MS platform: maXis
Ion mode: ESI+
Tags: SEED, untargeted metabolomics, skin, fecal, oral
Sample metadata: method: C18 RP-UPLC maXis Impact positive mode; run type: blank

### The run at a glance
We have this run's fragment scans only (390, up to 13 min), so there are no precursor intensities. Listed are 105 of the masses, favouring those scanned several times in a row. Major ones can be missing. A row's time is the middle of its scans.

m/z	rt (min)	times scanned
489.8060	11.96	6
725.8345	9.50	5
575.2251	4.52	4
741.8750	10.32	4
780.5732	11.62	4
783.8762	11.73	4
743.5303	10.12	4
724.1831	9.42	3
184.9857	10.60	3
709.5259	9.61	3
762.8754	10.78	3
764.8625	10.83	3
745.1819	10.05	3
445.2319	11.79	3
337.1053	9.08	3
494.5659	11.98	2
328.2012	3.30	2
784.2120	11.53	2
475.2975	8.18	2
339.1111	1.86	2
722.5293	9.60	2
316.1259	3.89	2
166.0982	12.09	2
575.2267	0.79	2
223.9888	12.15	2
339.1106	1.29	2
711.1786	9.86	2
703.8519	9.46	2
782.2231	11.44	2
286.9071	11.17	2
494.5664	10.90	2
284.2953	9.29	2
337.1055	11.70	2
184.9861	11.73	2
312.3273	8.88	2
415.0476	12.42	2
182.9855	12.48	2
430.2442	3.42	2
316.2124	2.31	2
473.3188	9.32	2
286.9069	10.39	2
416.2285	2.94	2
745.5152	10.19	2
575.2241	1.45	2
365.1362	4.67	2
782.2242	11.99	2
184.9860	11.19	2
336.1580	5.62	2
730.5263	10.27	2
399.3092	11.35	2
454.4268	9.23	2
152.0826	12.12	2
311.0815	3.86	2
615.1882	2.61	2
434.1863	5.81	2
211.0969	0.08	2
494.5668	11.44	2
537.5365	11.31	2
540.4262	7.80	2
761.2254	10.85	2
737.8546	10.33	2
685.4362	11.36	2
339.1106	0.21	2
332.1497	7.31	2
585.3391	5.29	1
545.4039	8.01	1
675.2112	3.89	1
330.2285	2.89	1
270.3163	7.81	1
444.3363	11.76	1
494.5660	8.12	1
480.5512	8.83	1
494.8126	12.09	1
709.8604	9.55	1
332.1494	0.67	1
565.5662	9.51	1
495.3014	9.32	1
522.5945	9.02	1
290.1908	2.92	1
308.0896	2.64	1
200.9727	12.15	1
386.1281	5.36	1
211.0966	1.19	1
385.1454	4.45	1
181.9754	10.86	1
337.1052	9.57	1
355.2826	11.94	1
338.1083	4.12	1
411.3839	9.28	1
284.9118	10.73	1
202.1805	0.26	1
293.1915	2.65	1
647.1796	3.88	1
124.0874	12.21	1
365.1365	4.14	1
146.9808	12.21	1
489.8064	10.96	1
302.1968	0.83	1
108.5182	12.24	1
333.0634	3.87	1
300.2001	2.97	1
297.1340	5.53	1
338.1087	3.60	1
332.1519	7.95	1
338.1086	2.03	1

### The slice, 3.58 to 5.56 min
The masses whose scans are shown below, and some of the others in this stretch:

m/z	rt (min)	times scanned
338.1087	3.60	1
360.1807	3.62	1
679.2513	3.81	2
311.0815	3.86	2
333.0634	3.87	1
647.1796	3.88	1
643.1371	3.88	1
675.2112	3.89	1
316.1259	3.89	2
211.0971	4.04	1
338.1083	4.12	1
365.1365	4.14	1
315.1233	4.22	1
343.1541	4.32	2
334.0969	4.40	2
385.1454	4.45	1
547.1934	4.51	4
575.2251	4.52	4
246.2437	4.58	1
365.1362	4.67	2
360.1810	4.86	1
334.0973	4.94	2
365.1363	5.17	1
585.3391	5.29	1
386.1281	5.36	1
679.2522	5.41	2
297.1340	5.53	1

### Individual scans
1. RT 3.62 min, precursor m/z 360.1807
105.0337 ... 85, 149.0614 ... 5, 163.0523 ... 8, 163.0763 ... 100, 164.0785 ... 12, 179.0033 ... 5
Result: Tentatively Di(propylene glycol) dibenzoate, CC(COCC(C)OC(=O)c1ccccc1)OC(=O)c1ccccc1 (C20H22O5, [M+NH4]+). Class: Benzene and substituted derivatives.
Structure candidates for C20H22O5 [M+NH4]+, most likely first: Di(propylene glycol) dibenzoate, CC(COCC(C)OC(=O)c1ccccc1)OC(=O)c1ccccc1 (0.62); 2-(2-benzoyloxypropoxy)propyl benzoate, CC(COC(=O)c1ccccc1)OCC(C)OC(=O)c1ccccc1 (0.14); 2-(1-benzoyloxypropan-2-yloxy)propyl benzoate, CC(COC(=O)c1ccccc1)OC(C)COC(=O)c1ccccc1 (0.06); 3-(3-benzoyloxypropoxy)propyl benzoate, O=C(OCCCOCCCOC(=O)c1ccccc1)c1ccccc1 (0.04); not listed (0.14)
Assigned peaks: 105.0337 C7H5O+; 149.0614 C9H9O2+; 163.0763 C10H11O2+ (C10H15NO3 lost)

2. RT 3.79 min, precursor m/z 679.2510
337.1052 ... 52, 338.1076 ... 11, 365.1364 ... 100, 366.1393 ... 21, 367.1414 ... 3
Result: Ion formula probably C38H40NaO10+. This ion alone may not settle the call.

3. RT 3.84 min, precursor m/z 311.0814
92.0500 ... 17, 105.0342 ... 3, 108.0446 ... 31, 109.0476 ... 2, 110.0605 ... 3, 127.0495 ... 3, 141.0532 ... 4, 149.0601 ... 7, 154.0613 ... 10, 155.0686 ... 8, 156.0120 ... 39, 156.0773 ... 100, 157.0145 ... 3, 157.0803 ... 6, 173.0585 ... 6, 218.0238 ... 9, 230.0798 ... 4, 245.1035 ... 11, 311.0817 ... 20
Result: [M+H]+ of C12H14N4O4S, probably Sulfadimethoxine, COc1cc(NS(=O)(=O)c2ccc(N)cc2)nc(OC)n1. Class: Benzene and substituted derivatives.
Structure candidates for C12H14N4O4S [M+H]+, most likely first: Sulfadimethoxine, COc1cc(NS(=O)(=O)c2ccc(N)cc2)nc(OC)n1 (0.79); sulphamoprine, COc1cc(OC)nc(NS(=O)(=O)c2ccc(N)cc2)n1 (0.09); Sulfadoxine, COc1ncnc(NS(=O)(=O)c2ccc(N)cc2)c1OC (0.05); not listed (0.07)
Assigned peaks: 92.0500 C6H6N+; 108.0446 C6H6NO+; 149.0601 C9H9O2+ (C3H6N4O2S lost); 154.0613 C6H8N3O2+ (C6H7NO2S lost); 156.0120 C6H6NO2S+ (C6H9N3O2 lost); 156.0773 C6H10N3O2+ (C6H5NO2S lost); 218.0238 C6H8N3O4S+ (C6H7N lost); 245.1035 C12H13N4O2+ (H2O2S lost); 311.0817 precursor

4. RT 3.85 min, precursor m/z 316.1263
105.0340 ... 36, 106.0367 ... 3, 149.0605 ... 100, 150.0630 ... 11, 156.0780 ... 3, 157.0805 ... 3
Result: [M+H]+ of C18H18O5, probably Diethylene glycol dibenzoate, O=C(OCCOCCOC(=O)c1ccccc1)c1ccccc1. What was isolated is the M+1 isotope of that ion.

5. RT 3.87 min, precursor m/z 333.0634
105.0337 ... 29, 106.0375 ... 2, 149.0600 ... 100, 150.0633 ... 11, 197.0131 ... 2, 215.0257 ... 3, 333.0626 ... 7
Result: Comes out with scan 3, and together they fit one molecule, C12H14N4O4S, as [M+H]+ there and [M+Na]+ here. [M+Na]+ of C12H14N4O4S, probably Sulfadimethoxine, COc1cc(NS(=O)(=O)c2ccc(N)cc2)nc(OC)n1. Class: Benzene and substituted derivatives. This ion alone may not settle the call.
Assigned peaks: 105.0337 C7H5O+; 149.0600 C9H9O2+ (C3H5N4NaO2S lost); 333.0626 precursor

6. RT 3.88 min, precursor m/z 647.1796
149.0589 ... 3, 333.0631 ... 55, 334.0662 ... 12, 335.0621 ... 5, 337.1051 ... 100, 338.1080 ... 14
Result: Tentative formulas, best first: C27H35O18+ 0.31.

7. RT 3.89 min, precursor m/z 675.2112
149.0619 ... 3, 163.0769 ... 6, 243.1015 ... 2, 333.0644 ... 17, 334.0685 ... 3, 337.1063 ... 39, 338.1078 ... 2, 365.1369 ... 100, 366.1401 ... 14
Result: Tentative formulas, best first: C36H35O13+ 0.15.

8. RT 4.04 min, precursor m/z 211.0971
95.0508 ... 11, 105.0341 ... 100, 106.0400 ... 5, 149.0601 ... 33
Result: [M+H]+ of C11H14O4, probably 2-(2-Hydroxyethoxy)ethyl benzoate, O=C(OCCOCCO)c1ccccc1. Class: Benzene and substituted derivatives.
Structure candidates for C11H14O4 [M+H]+, most likely first: 2-(2-Hydroxyethoxy)ethyl benzoate, O=C(OCCOCCO)c1ccccc1 (0.74); not listed (0.26)
Assigned peaks: 95.0508 C6H7O+ (C5H8O3 lost); 105.0341 C7H5O+ benzoyl; 149.0601 C9H9O2+ (C2H6O2 lost)

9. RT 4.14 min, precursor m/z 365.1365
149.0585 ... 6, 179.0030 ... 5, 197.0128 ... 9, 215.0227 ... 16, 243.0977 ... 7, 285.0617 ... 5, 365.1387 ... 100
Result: Ion formula probably C20H22NaO5+. This scan alone may not settle the call.

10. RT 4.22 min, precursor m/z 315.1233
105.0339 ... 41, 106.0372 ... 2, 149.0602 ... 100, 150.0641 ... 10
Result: Tentatively Diethylene glycol dibenzoate, O=C(OCCOCCOC(=O)c1ccccc1)c1ccccc1 (C18H18O5, [M+H]+).
Structure candidates for C18H18O5 [M+H]+, most likely first: Diethylene glycol dibenzoate, O=C(OCCOCCOC(=O)c1ccccc1)c1ccccc1 (0.56); not listed (0.44)
Assigned peaks: 105.0339 C7H5O+; 149.0602 C9H9O2+ (C9H10O3 lost)

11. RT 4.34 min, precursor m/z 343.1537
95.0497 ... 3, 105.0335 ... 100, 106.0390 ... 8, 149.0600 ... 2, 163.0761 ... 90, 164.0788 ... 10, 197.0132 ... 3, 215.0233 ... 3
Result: Tentatively Di(propylene glycol) dibenzoate, CC(COCC(C)OC(=O)c1ccccc1)OC(=O)c1ccccc1 (C20H22O5, [M+H]+). Class: Benzene and substituted derivatives.
Structure candidates for C20H22O5 [M+H]+, most likely first: Di(propylene glycol) dibenzoate, CC(COCC(C)OC(=O)c1ccccc1)OC(=O)c1ccccc1 (0.60); 2-(2-benzoyloxypropoxy)propyl benzoate, CC(COC(=O)c1ccccc1)OCC(C)OC(=O)c1ccccc1 (0.11); 3-(3-benzoyloxypropoxy)propyl benzoate, O=C(OCCCOCCCOC(=O)c1ccccc1)c1ccccc1 (0.10); 2-(1-benzoyloxypropan-2-yloxy)propyl benzoate, CC(COC(=O)c1ccccc1)OC(C)COC(=O)c1ccccc1 (0.09); not listed (0.10)
Assigned peaks: 105.0335 C7H5O+; 163.0761 C10H11O2+ (C10H12O3 lost)

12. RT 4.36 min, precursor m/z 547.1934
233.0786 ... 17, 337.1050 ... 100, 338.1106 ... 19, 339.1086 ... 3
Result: Tentative formulas, best first: C26H31N2O11+ 0.11.

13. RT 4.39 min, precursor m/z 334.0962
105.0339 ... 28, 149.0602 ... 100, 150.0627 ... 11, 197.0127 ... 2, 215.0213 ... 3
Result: Unknown.

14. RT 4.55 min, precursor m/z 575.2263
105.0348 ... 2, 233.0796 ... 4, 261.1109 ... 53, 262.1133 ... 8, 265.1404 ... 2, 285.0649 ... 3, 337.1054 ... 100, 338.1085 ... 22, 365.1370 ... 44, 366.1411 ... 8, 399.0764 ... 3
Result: Ion formula probably C31H36NaO9+.

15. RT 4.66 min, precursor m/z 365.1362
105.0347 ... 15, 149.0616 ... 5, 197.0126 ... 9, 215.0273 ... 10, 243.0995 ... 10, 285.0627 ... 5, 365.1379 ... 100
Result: [M+Na]+ of C20H22O5; a weak lead is Di(propylene glycol) dibenzoate, CC(COCC(C)OC(=O)c1ccccc1)OC(=O)c1ccccc1 or something close to it. This scan alone may not settle the call.
Structure candidates for C20H22O5 [M+Na]+, most likely first: Di(propylene glycol) dibenzoate, CC(COCC(C)OC(=O)c1ccccc1)OC(=O)c1ccccc1 (0.10); 3-(3-benzoyloxypropoxy)propyl benzoate, O=C(OCCCOCCCOC(=O)c1ccccc1)c1ccccc1 (0.05); 2-(2-benzoyloxypropoxy)propyl benzoate, CC(COC(=O)c1ccccc1)OCC(C)OC(=O)c1ccccc1 (0.04); [2-(benzoyloxymethyl)-2-(hydroxymethyl)butyl] benzoate, CCC(CO)(COC(=O)c1ccccc1)COC(=O)c1ccccc1 (0.03); not listed (0.78)
Assigned peaks: 105.0347 C7H5O+; 149.0616 C9H9O2+; 365.1379 precursor

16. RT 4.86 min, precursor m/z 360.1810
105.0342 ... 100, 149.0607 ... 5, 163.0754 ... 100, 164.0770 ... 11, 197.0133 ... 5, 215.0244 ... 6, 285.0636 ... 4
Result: Tentatively Di(propylene glycol) dibenzoate, CC(COCC(C)OC(=O)c1ccccc1)OC(=O)c1ccccc1 (C20H22O5, [M+NH4]+). Class: Benzene and substituted derivatives.
Structure candidates for C20H22O5 [M+NH4]+, most likely first: Di(propylene glycol) dibenzoate, CC(COCC(C)OC(=O)c1ccccc1)OC(=O)c1ccccc1 (0.62); 2-(2-benzoyloxypropoxy)propyl benzoate, CC(COC(=O)c1ccccc1)OCC(C)OC(=O)c1ccccc1 (0.14); 2-(1-benzoyloxypropan-2-yloxy)propyl benzoate, CC(COC(=O)c1ccccc1)OC(C)COC(=O)c1ccccc1 (0.06); 3-(3-benzoyloxypropoxy)propyl benzoate, O=C(OCCCOCCCOC(=O)c1ccccc1)c1ccccc1 (0.04); not listed (0.14)
Assigned peaks: 105.0342 C7H5O+; 149.0607 C9H9O2+; 163.0754 C10H11O2+ (C10H15NO3 lost)

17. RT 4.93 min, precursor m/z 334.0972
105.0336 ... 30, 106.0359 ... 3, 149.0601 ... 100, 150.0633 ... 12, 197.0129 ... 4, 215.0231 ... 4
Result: No confident match or formula.

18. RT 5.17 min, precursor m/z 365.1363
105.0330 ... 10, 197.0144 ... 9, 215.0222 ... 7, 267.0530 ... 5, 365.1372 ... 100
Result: Ion formula probably C20H22NaO5+. This scan alone may not settle the call.

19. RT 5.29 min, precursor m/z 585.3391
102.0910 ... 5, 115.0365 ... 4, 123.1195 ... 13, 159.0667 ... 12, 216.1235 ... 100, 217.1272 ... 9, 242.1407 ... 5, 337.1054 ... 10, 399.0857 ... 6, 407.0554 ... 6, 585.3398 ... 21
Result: Ion formula probably C29H49N2O10+.
Assigned peaks: 102.0910 C5H12NO+; 159.0667 C7H11O4+; 216.1235 C10H18NO4+; 242.1407 C12H20NO4+; 585.3398 precursor

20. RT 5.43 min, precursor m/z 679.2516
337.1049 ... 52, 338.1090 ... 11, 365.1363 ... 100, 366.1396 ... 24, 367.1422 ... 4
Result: Tentative formulas, best first: C40H39O10+ 0.13.

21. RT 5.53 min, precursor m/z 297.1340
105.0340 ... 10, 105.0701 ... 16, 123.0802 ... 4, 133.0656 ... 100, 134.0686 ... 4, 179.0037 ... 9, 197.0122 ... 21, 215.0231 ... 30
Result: Ion C15H21O6+, likely [M+H]+ of C15H20O6; structure open.
Assigned peaks: 105.0340 C7H5O+ (C8H16O5 lost); 105.0701 C8H9+ (C7H12O6 lost); 133.0656 C9H9O+ (C6H12O5 lost)

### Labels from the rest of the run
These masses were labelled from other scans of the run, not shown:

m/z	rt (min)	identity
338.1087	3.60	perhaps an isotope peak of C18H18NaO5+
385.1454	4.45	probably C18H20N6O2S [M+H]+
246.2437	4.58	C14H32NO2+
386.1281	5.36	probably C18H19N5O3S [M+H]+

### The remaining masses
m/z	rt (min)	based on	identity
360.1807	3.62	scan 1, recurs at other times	tentatively Di(propylene glycol) dibenzoate, C20H22O5 [M+NH4]+, usually a lab contaminant (perhaps background, or a peak's tail)
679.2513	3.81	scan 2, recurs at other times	tentatively C38H40NaO10+ (perhaps background, or a peak's tail)
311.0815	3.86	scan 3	likely Sulfadimethoxine, C12H14N4O4S [M+H]+, often an added standard
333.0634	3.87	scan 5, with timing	probably [M+Na]+ of the molecule that gives 311.0815 (likely Sulfadimethoxine), often an added standard
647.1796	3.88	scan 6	no label
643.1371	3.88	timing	probably [2M+Na]+ of the molecule that gives 311.0815 (likely Sulfadimethoxine), often an added standard
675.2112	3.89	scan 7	no label
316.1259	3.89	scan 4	perhaps an isotope peak of C18H19O5+
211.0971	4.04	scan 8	likely 2-(2-Hydroxyethoxy)ethyl benzoate, C11H14O4 [M+H]+, usually a lab contaminant
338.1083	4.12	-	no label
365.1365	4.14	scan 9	tentatively C20H22NaO5+
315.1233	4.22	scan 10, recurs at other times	tentatively Diethylene glycol dibenzoate, C18H18O5 [M+H]+, usually a lab contaminant (perhaps background, or a peak's tail)
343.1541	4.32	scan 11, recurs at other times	tentatively Di(propylene glycol) dibenzoate, C20H22O5 [M+H]+, usually a lab contaminant (perhaps background, or a peak's tail)
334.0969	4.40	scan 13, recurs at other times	no label (perhaps background, or a peak's tail)
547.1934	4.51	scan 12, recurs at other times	no label (perhaps background, or a peak's tail)
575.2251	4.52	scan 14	tentatively C31H36NaO9+
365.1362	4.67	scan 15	tentatively Di(propylene glycol) dibenzoate or an isomer, C20H22O5 [M+Na]+, usually a lab contaminant
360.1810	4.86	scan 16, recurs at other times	tentatively Di(propylene glycol) dibenzoate, C20H22O5 [M+NH4]+, usually a lab contaminant (perhaps background, or a peak's tail)
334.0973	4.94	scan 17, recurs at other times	no label (perhaps background, or a peak's tail)
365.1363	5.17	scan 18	tentatively C20H22NaO5+
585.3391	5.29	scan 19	tentatively C29H49N2O10+
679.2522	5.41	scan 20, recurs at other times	no label (perhaps background, or a peak's tail)
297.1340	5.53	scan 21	probably C15H20O6 [M+H]+

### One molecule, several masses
- At 3.86 min, 3 masses probably come from one molecule, likely Sulfadimethoxine (C12H14N4O4S), often an added standard: 311.0815 [M+H]+, 333.0634 [M+Na]+ and 643.1371 [2M+Na]+.